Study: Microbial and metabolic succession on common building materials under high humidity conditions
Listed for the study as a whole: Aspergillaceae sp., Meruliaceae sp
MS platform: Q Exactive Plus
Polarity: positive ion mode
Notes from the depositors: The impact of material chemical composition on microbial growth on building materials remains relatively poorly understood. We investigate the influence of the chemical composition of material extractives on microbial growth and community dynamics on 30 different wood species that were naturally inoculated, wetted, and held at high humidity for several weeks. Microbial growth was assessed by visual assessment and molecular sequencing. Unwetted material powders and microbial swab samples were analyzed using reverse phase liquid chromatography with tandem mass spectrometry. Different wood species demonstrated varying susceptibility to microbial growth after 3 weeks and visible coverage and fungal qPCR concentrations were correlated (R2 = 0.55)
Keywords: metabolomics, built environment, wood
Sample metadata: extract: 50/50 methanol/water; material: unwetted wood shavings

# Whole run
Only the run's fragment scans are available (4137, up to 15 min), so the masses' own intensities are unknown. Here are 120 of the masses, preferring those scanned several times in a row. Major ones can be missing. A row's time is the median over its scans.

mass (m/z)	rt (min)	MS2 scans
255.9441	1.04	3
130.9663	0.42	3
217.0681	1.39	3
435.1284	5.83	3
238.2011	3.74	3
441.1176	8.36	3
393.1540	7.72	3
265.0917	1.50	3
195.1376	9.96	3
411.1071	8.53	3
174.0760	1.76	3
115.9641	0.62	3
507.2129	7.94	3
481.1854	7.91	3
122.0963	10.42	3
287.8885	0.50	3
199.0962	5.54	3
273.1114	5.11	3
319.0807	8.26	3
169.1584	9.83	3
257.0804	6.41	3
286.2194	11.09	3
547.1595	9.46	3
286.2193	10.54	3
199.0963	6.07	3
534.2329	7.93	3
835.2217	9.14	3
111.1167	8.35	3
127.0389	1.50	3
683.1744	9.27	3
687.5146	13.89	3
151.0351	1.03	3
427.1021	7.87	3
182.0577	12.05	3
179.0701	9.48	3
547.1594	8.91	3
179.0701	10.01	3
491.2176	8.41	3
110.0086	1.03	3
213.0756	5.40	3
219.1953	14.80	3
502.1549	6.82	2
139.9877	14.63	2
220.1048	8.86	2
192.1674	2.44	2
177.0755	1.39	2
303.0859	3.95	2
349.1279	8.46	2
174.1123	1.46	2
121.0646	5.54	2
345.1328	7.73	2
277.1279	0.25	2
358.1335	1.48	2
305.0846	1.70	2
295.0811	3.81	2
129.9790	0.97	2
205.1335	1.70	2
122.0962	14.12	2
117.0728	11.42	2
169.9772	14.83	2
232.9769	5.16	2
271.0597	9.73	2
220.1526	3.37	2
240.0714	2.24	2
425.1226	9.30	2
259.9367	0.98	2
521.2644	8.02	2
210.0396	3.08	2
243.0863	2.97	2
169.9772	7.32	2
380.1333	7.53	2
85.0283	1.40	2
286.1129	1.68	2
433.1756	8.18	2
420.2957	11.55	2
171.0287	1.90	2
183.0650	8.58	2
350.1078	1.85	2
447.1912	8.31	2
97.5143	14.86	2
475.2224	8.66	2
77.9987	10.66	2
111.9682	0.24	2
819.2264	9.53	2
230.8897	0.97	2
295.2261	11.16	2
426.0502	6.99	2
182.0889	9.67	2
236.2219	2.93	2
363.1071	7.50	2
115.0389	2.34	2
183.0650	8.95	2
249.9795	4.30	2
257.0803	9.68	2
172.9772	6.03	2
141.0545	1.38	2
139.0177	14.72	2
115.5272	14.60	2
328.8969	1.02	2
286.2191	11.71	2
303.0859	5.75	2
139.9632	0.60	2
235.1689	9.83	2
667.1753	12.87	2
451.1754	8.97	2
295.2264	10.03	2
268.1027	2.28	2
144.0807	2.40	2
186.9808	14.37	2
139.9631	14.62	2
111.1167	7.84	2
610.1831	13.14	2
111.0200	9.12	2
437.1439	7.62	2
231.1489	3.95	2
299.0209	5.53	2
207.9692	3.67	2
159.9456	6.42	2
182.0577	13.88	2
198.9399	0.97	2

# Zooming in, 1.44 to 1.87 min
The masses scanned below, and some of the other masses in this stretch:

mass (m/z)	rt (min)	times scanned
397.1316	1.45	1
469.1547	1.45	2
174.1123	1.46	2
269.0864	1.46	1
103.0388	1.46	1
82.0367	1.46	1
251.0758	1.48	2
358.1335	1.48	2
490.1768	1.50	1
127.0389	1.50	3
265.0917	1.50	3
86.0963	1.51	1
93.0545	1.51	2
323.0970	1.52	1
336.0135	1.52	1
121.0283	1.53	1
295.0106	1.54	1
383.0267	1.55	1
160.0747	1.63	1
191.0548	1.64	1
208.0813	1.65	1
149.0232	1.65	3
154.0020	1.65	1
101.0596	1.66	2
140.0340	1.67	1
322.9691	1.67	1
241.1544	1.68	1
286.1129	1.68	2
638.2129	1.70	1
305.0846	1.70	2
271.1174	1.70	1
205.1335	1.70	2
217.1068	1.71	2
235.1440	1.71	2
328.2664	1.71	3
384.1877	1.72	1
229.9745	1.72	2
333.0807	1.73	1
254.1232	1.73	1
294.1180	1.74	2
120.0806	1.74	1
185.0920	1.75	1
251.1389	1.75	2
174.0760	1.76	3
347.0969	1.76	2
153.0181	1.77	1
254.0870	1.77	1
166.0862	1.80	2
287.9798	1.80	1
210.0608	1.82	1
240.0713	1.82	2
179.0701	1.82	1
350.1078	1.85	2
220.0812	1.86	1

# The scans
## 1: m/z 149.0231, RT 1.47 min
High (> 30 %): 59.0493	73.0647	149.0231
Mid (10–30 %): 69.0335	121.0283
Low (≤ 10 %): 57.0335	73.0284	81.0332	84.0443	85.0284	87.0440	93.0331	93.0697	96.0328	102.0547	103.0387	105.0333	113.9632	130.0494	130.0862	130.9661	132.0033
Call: Best ion formula, uncertain: C8H5O3+. A better scan would help confirm this.

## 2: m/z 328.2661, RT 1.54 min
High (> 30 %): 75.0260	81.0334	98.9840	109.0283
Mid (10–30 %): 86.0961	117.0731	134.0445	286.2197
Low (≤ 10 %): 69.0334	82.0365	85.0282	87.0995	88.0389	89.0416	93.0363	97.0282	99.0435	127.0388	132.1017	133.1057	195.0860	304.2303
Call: Precursor loses C3H6 to 286.2197. Low-mass fragments fit 109.0283 C6H5O2+, 86.0961 C5H12N+, 85.0282 C4H5O2+, 81.0334 C5H5O+. Formula: undetermined. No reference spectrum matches.

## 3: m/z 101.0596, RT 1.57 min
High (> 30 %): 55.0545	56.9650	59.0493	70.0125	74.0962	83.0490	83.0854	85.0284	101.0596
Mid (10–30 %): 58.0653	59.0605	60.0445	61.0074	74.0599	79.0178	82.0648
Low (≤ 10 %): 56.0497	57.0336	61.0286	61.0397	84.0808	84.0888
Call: Likely formula C5H8O2 ([M+H]+, ion C5H9O2+).

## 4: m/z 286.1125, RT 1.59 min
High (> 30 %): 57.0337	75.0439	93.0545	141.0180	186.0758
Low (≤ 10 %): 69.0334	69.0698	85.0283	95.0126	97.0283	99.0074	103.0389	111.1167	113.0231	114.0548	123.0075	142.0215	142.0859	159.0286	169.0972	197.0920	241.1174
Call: Ion formula C9H20NO9+; adduct and structure open. Confidence 1.00.
Peaks:
m/z 57.0337 C3H5O+
m/z 75.0439 C3H7O2+
m/z 85.0283 C4H5O2+
m/z 93.0545 C3H9O3+ (C6H11NO6 lost)
m/z 95.0126 C5H3O2+
m/z 141.0180 C6H5O4+
m/z 159.0286 C6H7O5+
m/z 186.0758 C8H12NO4+

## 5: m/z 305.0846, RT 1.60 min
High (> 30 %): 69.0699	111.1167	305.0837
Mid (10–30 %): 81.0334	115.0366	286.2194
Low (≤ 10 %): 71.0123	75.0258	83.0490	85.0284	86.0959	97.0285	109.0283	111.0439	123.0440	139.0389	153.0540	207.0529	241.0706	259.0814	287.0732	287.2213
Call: Best ion formula, uncertain: C10H18NaO9+. This ion alone may not settle the call. Confidence 0.59.
Peaks:
m/z 69.0699 C5H9+
m/z 71.0123 C3H3O2+
m/z 81.0334 C5H5O+
m/z 83.0490 C5H7O+
m/z 85.0284 C4H5O2+
m/z 97.0285 C5H5O2+
m/z 109.0283 C6H5O2+
m/z 111.0439 C6H7O2+
m/z 115.0366 C3H8NaO3+ (C7H10O6 lost)
m/z 123.0440 C7H7O2+
m/z 139.0389 C7H7O3+
m/z 153.0540 C8H9O3+
m/z 287.0732 C10H16NaO8+ (H2O lost)
m/z 305.0837 precursor

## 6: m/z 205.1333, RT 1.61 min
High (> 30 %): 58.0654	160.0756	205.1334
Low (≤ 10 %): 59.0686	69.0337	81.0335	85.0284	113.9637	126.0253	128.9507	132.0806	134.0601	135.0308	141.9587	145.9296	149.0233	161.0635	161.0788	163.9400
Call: [M+H]+ of C12H16N2O; a weak lead is Bufotenine, CN(C)CCc1c[nH]c2ccc(O)cc12 or something close to it. Confidence 0.65. Class: Indoles and derivatives.
Chance of each structure for C12H16N2O [M+H]+:
Bufotenine, CN(C)CCc1c[nH]c2ccc(O)cc12 17%
2-[2-(dimethylamino)ethyl]-1H-indol-4-ol, CN(C)CCc1cc2c(O)cccc2[nH]1 4%
Psilocin, CN(C)CCc1c[nH]c2cccc(O)c12 4%
something else 75%
Peaks:
m/z 58.0654 C3H8N+ (C9H9NO lost)
m/z 160.0756 C10H10NO+ (C2H7N lost)
m/z 205.1334 precursor

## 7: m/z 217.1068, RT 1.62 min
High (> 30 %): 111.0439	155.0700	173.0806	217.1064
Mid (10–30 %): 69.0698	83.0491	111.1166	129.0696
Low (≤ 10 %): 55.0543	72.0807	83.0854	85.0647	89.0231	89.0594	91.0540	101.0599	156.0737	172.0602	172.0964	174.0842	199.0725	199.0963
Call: Likely formula C10H16O5 ([M+H]+, ion C10H17O5+). Confidence 0.72.
Peaks:
m/z 55.0543 C4H7+ (C6H10O5 lost)
m/z 69.0698 C5H9+ (C5H8O5 lost)
m/z 83.0491 C5H7O+ (C5H10O4 lost)
m/z 89.0594 C4H9O2+ (C6H8O3 lost)
m/z 101.0599 C5H9O2+ (C5H8O3 lost)
m/z 111.0439 C6H7O2+ (C4H10O3 lost)
m/z 111.1166 C8H15+ (C2H2O5 lost)
m/z 155.0700 C8H11O3+ (C2H6O2 lost)
m/z 173.0806 C8H13O4+ (C2H4O lost)
m/z 199.0963 C10H15O4+ (H2O lost)
m/z 217.1064 precursor

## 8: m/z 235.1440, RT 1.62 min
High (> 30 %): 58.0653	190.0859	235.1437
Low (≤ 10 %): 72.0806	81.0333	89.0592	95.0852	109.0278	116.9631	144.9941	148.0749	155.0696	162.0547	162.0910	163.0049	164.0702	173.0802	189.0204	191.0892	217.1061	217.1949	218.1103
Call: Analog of Bufotenine (CN(C)CCc1c[nH]c2ccc(O)cc12); mass difference +30.0106, +CH2O. Ion C13H19N2O2+, neutral C13H18N2O2. Treat the relationship as a lead only.
Peaks:
m/z 58.0653 C3H8N+ (C10H11NO2 lost)
m/z 72.0806 C4H10N+ (C9H9NO2 lost)
m/z 148.0749 C9H10NO+ (C4H9NO lost)
m/z 162.0547 C9H8NO2+ (C4H11N lost)
m/z 162.0910 C10H12NO+ (C3H7NO lost)
m/z 164.0702 C9H10NO2+ (C4H9N lost)
m/z 190.0859 C11H12NO2+ (C2H7N lost)
m/z 235.1437 precursor

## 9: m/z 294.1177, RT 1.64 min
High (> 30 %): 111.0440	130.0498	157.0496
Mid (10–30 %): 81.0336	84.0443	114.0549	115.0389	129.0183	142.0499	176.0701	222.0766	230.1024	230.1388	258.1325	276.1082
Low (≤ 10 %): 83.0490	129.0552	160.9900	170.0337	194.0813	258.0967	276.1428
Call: Likely formula C11H19NO8 ([M+H]+, ion C11H20NO8+). Confidence 0.92.
Chance of each structure:
O=C(O)CCC(NCC(O)C(O)C(O)C(O)CO)C(=O)O as [M+H-H2O]+ 15%
O=C(O)C1CCC(=O)N1CC(O)C(O)C(O)C(O)CO as [M+H]+ 10%
something else 75%
Peaks:
m/z 81.0336 C5H5O+
m/z 83.0490 C5H7O+
m/z 84.0443 C4H6NO+
m/z 111.0440 C6H7O2+ (C5H13NO6 lost)
m/z 114.0549 C5H8NO2+ (C6H12O6 lost)
m/z 115.0389 C5H7O3+ (C6H13NO5 lost)
m/z 129.0183 C5H5O4+ (C6H15NO4 lost)
m/z 129.0552 C6H9O3+ (C5H11NO5 lost)
m/z 130.0498 C5H8NO3+ (C6H12O5 lost)
m/z 142.0499 C6H8NO3+ (C5H12O5 lost)
m/z 157.0496 C7H9O4+ (C4H11NO4 lost)
m/z 176.0701 C10H10NO2+
m/z 194.0813 C10H12NO3+
m/z 222.0766 C11H12NO4+
m/z 230.1024 C10H16NO5+ (CH2O2 + H2O lost)
m/z 258.0967 C11H16NO6+ (2 H2O lost)
m/z 276.1082 C11H18NO7+ (H2O lost)

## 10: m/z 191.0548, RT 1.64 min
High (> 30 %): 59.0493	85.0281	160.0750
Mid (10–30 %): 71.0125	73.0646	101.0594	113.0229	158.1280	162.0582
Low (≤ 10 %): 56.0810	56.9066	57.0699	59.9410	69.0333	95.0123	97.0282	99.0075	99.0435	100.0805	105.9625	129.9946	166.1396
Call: Likely formula C7H10O6 ([M+H]+, ion C7H11O6+). Confidence 0.76.
Peaks:
m/z 57.0699 C4H9+ (C3H2O6 lost)
m/z 59.0493 C3H7O+ (C4H4O5 lost)
m/z 69.0333 C4H5O+ (C3H6O5 lost)
m/z 71.0125 C3H3O2+ (C4H8O4 lost)
m/z 73.0646 C4H9O+ (C3H2O5 lost)
m/z 85.0281 C4H5O2+ (C3H6O4 lost)
m/z 95.0123 C5H3O2+
m/z 97.0282 C5H5O2+ (C2H6O4 lost)
m/z 99.0075 C4H3O3+ (C3H8O3 lost)
m/z 99.0435 C5H7O2+ (C2H4O4 lost)
m/z 101.0594 C5H9O2+ (C2H2O4 lost)
m/z 113.0229 C5H5O3+ (C2H6O3 lost)

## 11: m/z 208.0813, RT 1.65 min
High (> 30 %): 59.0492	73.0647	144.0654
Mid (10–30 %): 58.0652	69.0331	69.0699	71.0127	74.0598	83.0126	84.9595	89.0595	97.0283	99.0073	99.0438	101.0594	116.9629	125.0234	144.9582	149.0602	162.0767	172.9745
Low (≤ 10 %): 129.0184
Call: Appears at about the same time as scan 10, and together they fit one molecule, C7H10O6, as [M+H]+ there and [M+NH4]+ here. The ion is then C7H14NO6+.
Peaks:
m/z 58.0652 C3H8N+ (C4H6O6 lost)
m/z 59.0492 C3H7O+ (C4H7NO5 lost)
m/z 69.0331 C4H5O+ (C3H9NO5 lost)
m/z 69.0699 C5H9+ (C2H5NO6 lost)
m/z 71.0127 C3H3O2+ (C4H11NO4 lost)
m/z 73.0647 C4H9O+ (C3H5NO5 lost)
m/z 74.0598 C3H8NO+ (C4H6O5 lost)
m/z 83.0126 C4H3O2+
m/z 89.0595 C4H9O2+ (C3H5NO4 lost)
m/z 97.0283 C5H5O2+
m/z 99.0073 C4H3O3+
m/z 99.0438 C5H7O2+ (C2H7NO4 lost)
m/z 101.0594 C5H9O2+ (C2H5NO4 lost)
m/z 125.0234 C6H5O3+
m/z 129.0184 C5H5O4+
m/z 144.0654 C6H10NO3+ (CH2O2 + H2O lost)
m/z 162.0767 C6H12NO4+ (CH2O2 lost)

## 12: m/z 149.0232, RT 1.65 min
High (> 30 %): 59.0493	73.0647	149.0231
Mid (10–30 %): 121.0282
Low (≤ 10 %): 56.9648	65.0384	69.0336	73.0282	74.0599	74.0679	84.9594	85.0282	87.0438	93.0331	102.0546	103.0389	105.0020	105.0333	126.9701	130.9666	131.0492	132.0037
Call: Ion formula C8H5O3+; adduct and structure open. A better scan would help confirm this.

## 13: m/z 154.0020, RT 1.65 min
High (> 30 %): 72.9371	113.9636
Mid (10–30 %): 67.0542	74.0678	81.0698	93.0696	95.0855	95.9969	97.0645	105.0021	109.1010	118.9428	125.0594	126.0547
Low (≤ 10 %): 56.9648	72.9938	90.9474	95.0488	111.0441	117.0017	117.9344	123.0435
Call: Formula: undetermined. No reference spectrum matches.

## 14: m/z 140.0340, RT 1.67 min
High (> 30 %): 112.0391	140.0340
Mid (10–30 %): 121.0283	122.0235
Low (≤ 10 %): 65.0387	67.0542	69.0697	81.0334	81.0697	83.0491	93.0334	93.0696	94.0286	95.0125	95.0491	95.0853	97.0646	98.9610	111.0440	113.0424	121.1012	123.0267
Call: Likely formula C6H5NO3 ([M+H]+, ion C6H6NO3+). Confidence 0.98.
Chance of each structure for C6H5NO3 [M+H]+:
5-Hydroxypicolinic acid, O=C(O)c1ccc(O)cn1 16%
2-oxo-3H-pyridine-6-carboxylic acid, O=C1CC=CC(C(=O)O)=N1 3%
something else 81%
Peaks:
m/z 81.0334 C5H5O+ (CHNO2 lost)
m/z 94.0286 C5H4NO+ (CH2O2 lost)
m/z 112.0391 C5H6NO2+ (CO lost)
m/z 122.0235 C6H4NO2+ (H2O lost)
m/z 140.0340 precursor

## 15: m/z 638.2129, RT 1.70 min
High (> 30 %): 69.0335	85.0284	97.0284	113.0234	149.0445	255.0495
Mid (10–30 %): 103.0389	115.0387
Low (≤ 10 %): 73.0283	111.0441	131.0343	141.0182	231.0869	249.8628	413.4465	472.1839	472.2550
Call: Likely formula C22H36O20 ([M+NH4]+, ion C22H40NO20+). Confidence 0.78. Class: Organooxygen compounds.
Peaks:
m/z 69.0335 C4H5O+
m/z 73.0283 C3H5O2+
m/z 85.0284 C4H5O2+
m/z 97.0284 C5H5O2+
m/z 103.0389 C4H7O3+
m/z 113.0234 C5H5O3+
m/z 115.0387 C5H7O3+
m/z 131.0343 C5H7O4+
m/z 141.0182 C6H5O4+
m/z 149.0445 C5H9O5+
m/z 231.0869 C10H15O6+
m/z 255.0495 C11H11O7+

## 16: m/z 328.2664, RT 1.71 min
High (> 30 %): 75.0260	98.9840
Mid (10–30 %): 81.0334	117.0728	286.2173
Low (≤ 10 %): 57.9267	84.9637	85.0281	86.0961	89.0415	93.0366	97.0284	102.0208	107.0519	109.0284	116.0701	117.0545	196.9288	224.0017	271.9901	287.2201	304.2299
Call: Low-mass fragments fit 109.0284 C6H5O2+, 81.0334 C5H5O+. Formula: undetermined. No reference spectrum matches.

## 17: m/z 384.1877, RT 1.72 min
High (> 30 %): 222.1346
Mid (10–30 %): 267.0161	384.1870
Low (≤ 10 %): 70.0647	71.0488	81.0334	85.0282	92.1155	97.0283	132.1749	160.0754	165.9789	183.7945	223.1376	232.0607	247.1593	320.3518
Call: Likely formula C16H25N5O6 ([M+H]+, ion C16H26N5O6+). Confidence 0.94.
Chance of each structure for C16H25N5O6 [M+H]+:
Dihydrozeatin O-Glucoside, CC(CCNc1ncnc2[nH]cnc12)COC1OC(CO)C(O)C(O)C1O 22%
Dihydrozeatin-9-glucoside, CC(CO)CCNc1ncnc2c1ncn2C1OC(CO)C(O)C(O)C1O 20%
dihydrozeatin-7-N-glucose, CC(CO)CCNc1ncnc2ncn(C3OC(CO)C(O)C(O)C3O)c12 19%
something else 39%
Peaks:
m/z 85.0282 C4H5O2+
m/z 222.1346 C10H16N5O+ (C6H10O5 lost)
m/z 384.1870 precursor

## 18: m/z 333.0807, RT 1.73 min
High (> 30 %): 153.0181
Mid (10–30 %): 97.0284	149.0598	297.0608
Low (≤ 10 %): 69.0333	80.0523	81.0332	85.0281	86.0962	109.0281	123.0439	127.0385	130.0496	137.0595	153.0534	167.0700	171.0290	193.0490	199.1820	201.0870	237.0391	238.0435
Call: Likely formula C13H16O10 ([M+H]+, ion C13H17O10+). Confidence 0.95.
Peaks:
m/z 97.0284 C5H5O2+
m/z 127.0385 C6H7O3+
m/z 149.0598 C9H9O2+ (C4H8O8 lost)
m/z 153.0181 C7H5O4+ (C6H12O6 lost)
m/z 171.0290 C7H7O5+ (C6H10O5 lost)
m/z 297.0608 C13H13O8+ (2 H2O lost)

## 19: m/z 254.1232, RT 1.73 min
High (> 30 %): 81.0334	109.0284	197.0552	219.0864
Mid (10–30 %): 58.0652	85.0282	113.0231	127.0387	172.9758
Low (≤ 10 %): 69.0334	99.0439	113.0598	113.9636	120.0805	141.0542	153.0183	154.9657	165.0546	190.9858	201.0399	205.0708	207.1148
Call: Best ion formula, uncertain: C9H20NO7+. Confidence 0.80.
Chance of each structure for C9H16O7 [M+NH4]+:
COC1C(O)C(CO)OC(O)C1OC(C)=O 11%
COC1C(O)C(O)C(O)C(O)C1OC(C)=O 10%
COC1OC(CO)C(OC(C)=O)C(O)C1O 9%
methyl 6-O-acetyl-galactoside, COC1OC(COC(C)=O)C(O)C(O)C1O 5%
something else 65%
Peaks:
m/z 69.0334 C4H5O+
m/z 81.0334 C5H5O+
m/z 85.0282 C4H5O2+
m/z 99.0439 C5H7O2+
m/z 109.0284 C6H5O2+
m/z 113.0231 C5H5O3+
m/z 113.0598 C6H9O2+
m/z 127.0387 C6H7O3+
m/z 141.0542 C7H9O3+
m/z 165.0546 C9H9O3+
m/z 205.0708 C8H13O6+
m/z 219.0864 C9H15O6+ (H2O + NH3 lost)

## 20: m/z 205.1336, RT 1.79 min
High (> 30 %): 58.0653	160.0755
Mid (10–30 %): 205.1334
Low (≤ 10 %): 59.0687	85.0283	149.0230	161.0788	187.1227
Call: [M+H]+ of C12H16N2O; a weak lead is Bufotenine, CN(C)CCc1c[nH]c2ccc(O)cc12 or something close to it. Confidence 0.66.
Chance of each structure for C12H16N2O [M+H]+:
Bufotenine, CN(C)CCc1c[nH]c2ccc(O)cc12 18%
2-[2-(dimethylamino)ethyl]-1H-indol-4-ol, CN(C)CCc1cc2c(O)cccc2[nH]1 4%
Psilocin, CN(C)CCc1c[nH]c2cccc(O)c12 4%
something else 74%
Peaks:
m/z 58.0653 C3H8N+ (C9H9NO lost)
m/z 160.0755 C10H10NO+ (C2H7N lost)
m/z 205.1334 precursor

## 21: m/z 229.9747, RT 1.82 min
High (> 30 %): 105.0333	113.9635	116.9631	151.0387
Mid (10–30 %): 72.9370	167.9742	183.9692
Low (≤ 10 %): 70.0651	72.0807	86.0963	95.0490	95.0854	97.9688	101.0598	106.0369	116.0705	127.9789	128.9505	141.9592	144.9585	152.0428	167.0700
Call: Reads as inorganic or metal-containing ion. Confidence 0.80.

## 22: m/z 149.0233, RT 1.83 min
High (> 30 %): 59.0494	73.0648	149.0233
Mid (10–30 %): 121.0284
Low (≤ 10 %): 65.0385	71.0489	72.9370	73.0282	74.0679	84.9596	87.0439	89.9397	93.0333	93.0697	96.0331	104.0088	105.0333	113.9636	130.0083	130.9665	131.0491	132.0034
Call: Ion formula C8H5O3+; adduct and structure open. A better scan would help confirm this.

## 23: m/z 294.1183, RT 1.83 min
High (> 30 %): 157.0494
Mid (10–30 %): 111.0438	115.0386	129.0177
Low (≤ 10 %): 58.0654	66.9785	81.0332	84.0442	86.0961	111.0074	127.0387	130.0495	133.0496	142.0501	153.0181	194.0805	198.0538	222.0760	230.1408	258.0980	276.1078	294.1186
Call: Best ion formula, uncertain: C11H20NO8+. Confidence 0.81.
Peaks:
m/z 81.0332 C5H5O+
m/z 86.0961 C5H12N+
m/z 111.0438 C6H7O2+ (C5H13NO6 lost)
m/z 115.0386 C5H7O3+ (C6H13NO5 lost)
m/z 129.0177 C5H5O4+ (C6H15NO4 lost)
m/z 130.0495 C5H8NO3+ (C6H12O5 lost)
m/z 153.0181 C7H5O4+
m/z 157.0494 C7H9O4+ (C4H11NO4 lost)
m/z 222.0760 C11H12NO4+
m/z 276.1078 C11H18NO7+ (H2O lost)
m/z 294.1186 precursor

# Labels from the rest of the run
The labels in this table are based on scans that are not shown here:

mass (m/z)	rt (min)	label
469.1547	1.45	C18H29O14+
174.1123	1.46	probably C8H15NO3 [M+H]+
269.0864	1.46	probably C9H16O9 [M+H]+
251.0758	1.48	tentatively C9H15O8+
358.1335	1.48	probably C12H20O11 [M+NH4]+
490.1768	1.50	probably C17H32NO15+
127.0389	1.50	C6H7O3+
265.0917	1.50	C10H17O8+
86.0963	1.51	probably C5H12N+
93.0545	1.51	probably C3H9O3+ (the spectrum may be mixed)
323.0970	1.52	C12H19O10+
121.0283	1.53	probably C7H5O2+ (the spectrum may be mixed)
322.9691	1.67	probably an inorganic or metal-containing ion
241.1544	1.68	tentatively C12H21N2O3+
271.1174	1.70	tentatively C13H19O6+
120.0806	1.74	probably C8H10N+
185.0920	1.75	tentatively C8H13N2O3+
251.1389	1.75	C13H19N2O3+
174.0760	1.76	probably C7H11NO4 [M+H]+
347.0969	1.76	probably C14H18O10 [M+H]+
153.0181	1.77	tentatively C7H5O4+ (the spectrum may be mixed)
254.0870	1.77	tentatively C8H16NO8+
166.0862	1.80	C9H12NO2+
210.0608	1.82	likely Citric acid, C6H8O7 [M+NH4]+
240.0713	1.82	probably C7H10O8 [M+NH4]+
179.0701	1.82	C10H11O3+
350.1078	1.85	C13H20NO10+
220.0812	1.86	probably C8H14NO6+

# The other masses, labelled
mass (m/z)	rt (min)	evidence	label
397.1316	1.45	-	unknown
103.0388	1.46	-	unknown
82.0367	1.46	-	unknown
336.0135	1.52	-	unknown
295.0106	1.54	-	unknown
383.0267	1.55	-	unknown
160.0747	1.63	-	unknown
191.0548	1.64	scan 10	probably C7H10O6 [M+H]+
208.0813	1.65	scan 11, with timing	probably [M+NH4]+ of the molecule that gives 191.0548 (C7H10O6)
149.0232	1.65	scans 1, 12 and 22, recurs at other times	tentatively C8H5O3+ (perhaps background, or a peak's tail)
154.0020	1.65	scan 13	unknown
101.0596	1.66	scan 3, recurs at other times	probably C5H8O2 [M+H]+ (perhaps background, or a peak's tail)
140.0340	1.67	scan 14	probably C6H5NO3 [M+H]+
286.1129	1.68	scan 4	C9H20NO9+
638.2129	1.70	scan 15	probably C22H36O20 [M+NH4]+
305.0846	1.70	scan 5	tentatively C10H18NaO9+
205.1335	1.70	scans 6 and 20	tentatively Bufotenine or an isomer, C12H16N2O [M+H]+
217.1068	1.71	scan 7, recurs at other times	probably C10H16O5 [M+H]+ (perhaps background, or a peak's tail)
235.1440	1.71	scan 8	C13H19N2O2+
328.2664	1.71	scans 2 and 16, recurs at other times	unknown (perhaps background, or a peak's tail)
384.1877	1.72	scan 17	probably C16H25N5O6 [M+H]+
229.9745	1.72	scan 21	probably an inorganic or metal-containing ion
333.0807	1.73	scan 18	probably C13H16O10 [M+H]+
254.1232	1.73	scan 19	tentatively C9H20NO7+
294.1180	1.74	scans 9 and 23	probably C11H19NO8 [M+H]+
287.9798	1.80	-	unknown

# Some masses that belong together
- At 1.64 min, 2 masses probably come from one molecule, C7H10O6: 191.0548 [M+H]+ and 208.0813 [M+NH4]+.